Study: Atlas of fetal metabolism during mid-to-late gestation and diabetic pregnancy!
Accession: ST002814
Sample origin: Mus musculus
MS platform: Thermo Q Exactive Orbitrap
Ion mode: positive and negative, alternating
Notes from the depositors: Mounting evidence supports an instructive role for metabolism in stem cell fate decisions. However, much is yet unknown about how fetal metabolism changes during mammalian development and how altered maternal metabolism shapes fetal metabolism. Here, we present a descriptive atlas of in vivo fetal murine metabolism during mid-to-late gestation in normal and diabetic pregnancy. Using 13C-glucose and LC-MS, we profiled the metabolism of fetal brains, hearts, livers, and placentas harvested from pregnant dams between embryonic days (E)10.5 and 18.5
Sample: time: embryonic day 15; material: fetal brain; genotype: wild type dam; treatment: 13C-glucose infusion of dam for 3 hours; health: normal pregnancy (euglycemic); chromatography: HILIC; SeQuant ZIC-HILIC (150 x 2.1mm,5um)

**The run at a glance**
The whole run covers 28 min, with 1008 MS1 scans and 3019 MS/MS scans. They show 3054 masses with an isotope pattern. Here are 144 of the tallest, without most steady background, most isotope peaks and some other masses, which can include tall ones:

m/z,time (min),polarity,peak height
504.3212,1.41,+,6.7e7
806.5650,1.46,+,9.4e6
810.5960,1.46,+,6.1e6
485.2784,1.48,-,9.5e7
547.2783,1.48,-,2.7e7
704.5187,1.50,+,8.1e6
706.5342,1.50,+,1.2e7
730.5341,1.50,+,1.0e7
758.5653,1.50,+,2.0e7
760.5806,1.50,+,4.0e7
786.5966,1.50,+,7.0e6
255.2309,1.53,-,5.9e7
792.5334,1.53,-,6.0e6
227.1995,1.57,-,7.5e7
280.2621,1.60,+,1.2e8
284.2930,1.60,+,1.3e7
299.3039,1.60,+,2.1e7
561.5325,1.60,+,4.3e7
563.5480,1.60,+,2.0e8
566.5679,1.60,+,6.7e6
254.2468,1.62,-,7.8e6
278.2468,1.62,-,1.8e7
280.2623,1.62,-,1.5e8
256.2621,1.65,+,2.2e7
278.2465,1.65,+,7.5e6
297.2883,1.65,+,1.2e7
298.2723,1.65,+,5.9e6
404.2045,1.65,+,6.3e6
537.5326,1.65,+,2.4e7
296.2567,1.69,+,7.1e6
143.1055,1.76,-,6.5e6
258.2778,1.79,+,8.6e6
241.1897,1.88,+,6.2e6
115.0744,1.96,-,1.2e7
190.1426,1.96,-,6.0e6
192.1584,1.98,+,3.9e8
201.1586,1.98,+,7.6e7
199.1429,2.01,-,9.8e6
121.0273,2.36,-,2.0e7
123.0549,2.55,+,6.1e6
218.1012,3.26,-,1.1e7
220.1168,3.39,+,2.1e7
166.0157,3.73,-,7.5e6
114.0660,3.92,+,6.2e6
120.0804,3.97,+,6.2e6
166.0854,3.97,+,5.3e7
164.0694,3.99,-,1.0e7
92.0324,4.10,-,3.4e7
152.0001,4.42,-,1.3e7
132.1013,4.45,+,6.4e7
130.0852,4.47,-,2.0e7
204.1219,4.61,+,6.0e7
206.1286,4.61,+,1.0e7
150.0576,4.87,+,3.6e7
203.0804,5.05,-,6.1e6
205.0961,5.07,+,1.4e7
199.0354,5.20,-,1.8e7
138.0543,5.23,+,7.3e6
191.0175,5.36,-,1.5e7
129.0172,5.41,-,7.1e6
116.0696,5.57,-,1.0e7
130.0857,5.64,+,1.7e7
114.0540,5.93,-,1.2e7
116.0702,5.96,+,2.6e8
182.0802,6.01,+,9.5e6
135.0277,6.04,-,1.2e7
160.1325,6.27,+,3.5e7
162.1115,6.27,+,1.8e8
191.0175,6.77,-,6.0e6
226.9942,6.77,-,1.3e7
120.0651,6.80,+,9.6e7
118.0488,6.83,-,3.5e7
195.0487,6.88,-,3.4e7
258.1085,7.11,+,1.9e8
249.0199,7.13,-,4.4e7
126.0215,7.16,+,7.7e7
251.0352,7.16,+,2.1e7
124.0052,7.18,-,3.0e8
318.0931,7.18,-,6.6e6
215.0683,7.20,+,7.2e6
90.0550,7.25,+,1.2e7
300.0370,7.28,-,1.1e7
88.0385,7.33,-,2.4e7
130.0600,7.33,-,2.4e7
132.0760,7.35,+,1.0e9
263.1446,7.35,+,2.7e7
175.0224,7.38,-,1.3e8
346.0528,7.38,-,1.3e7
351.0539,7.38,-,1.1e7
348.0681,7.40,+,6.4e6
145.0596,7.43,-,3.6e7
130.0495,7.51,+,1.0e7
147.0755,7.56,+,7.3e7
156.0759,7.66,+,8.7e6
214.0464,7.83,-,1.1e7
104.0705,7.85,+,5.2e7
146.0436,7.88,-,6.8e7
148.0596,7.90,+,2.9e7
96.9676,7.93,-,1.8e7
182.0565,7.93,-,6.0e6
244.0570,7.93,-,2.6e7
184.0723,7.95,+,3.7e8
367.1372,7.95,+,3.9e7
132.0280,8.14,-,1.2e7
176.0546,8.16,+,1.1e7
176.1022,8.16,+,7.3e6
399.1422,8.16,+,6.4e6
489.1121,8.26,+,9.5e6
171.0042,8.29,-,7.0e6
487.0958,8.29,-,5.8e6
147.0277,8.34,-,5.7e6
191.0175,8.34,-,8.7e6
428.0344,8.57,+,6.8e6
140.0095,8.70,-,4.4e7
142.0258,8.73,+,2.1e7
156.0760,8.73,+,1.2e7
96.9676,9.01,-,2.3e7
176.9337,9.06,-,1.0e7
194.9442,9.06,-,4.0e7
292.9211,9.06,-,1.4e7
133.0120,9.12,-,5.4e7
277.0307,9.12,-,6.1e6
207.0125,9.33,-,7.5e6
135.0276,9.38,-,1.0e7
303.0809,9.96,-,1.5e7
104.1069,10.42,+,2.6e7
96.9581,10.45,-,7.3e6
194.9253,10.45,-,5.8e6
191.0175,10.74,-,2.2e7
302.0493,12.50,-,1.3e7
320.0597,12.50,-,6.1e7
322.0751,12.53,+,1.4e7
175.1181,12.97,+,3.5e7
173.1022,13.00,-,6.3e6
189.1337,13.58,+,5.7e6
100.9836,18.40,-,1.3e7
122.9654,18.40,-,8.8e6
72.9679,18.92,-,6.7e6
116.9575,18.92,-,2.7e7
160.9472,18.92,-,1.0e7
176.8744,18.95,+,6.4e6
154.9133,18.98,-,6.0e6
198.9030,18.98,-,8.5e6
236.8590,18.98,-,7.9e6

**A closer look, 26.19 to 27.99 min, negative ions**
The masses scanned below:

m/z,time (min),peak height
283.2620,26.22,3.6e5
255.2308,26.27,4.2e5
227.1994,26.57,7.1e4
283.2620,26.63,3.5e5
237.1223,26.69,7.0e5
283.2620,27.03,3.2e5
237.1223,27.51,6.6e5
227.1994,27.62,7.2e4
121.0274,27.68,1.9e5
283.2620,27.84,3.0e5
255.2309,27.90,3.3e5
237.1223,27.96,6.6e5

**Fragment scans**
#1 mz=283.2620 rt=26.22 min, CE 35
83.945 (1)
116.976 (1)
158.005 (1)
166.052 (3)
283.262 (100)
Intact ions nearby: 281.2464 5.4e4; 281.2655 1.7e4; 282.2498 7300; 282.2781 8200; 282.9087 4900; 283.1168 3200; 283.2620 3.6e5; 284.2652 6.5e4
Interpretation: Ion formula probably C18H35O2-.

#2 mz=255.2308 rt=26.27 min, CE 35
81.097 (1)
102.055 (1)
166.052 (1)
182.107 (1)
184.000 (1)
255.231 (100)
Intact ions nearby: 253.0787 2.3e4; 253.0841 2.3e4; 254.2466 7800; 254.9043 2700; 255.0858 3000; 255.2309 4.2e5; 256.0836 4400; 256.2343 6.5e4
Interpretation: Ion formula probably C16H31O2-.

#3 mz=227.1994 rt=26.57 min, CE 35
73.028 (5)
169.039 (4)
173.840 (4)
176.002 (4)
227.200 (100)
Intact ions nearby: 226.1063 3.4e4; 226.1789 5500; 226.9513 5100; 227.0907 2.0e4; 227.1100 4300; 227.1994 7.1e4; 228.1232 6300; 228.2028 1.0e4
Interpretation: Ion formula probably C14H27O2-. This scan alone may not settle the call.

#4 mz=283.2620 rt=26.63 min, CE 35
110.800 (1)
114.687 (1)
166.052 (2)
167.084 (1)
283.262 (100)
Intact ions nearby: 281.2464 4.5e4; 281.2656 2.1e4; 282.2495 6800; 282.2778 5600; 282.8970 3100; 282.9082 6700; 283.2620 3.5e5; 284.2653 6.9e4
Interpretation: Ion formula C18H35O2-; adduct and structure open. This scan alone may not settle the call.

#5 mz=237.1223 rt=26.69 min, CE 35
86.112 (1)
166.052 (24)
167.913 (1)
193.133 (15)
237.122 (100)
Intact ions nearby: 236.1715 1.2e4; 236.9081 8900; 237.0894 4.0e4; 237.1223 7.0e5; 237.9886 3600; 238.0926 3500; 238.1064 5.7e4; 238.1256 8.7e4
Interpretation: Ion formula probably C12H17N2O3-. This scan alone may not settle the call.

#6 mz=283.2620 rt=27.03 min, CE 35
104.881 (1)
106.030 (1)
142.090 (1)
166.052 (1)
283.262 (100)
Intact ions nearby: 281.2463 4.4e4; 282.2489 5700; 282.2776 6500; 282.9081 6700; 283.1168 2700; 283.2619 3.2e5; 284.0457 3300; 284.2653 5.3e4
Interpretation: Ion formula probably C18H35O2-.

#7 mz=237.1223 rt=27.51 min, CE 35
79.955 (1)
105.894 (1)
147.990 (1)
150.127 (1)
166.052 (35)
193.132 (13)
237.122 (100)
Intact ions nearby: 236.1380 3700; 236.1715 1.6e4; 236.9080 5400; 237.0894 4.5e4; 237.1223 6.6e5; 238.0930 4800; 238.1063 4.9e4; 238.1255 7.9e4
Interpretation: Ion formula probably C12H17N2O3-. This scan alone may not settle the call.

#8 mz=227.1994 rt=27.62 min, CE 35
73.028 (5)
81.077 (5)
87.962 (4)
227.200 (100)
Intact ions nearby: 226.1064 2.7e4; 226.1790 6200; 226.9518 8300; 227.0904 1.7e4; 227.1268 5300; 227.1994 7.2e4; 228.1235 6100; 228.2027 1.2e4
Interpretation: Ion formula probably C14H27O2-. This scan alone may not settle the call.

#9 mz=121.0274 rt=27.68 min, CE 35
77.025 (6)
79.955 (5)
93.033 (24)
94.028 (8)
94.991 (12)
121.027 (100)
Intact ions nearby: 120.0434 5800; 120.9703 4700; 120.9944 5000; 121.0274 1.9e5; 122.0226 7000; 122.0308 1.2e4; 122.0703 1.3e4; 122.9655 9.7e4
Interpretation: Precursor loses CO to 93.033. Fragments with one fitting formula: 77.025 C2H5O3-.

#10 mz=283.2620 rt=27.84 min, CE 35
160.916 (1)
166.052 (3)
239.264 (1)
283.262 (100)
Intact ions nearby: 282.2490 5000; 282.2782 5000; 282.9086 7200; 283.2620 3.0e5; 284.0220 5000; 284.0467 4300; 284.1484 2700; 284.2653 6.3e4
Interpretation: Ion formula probably C18H35O2-.

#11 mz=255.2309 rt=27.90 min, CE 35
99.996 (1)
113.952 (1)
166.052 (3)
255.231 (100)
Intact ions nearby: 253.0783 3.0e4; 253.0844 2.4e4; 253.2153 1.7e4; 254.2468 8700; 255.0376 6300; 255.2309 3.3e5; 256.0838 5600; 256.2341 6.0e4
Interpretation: Ion formula probably C16H31O2-.

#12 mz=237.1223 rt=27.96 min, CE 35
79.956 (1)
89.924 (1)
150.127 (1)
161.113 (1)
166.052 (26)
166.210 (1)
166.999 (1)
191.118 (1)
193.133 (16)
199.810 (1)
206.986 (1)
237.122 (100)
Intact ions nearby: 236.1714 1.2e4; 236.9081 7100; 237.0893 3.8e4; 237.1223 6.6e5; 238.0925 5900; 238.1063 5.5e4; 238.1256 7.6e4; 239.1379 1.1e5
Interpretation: Ion formula probably C12H17N2O3-. This scan alone may not settle the call.

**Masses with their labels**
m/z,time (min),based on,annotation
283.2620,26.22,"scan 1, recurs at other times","tentatively C18H35O2- (perhaps background, or a peak's tail)"
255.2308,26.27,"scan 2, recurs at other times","tentatively C16H31O2- (perhaps background, or a peak's tail)"
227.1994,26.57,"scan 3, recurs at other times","tentatively C14H27O2- (perhaps background, or a peak's tail)"
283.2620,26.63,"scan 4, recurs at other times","probably C18H35O2- (perhaps background, or a peak's tail)"
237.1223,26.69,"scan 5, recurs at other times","tentatively C12H17N2O3- (perhaps background, or a peak's tail)"
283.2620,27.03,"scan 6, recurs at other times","tentatively C18H35O2- (perhaps background, or a peak's tail)"
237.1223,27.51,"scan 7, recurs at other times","tentatively C12H17N2O3- (perhaps background, or a peak's tail)"
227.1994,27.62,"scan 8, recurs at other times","tentatively C14H27O2- (perhaps background, or a peak's tail)"
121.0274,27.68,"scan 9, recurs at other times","not assigned (perhaps background, or a peak's tail)"
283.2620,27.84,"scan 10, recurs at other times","tentatively C18H35O2- (perhaps background, or a peak's tail)"
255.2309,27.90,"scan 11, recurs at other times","tentatively C16H31O2- (perhaps background, or a peak's tail)"
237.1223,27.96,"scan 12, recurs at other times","tentatively C12H17N2O3- (perhaps background, or a peak's tail)"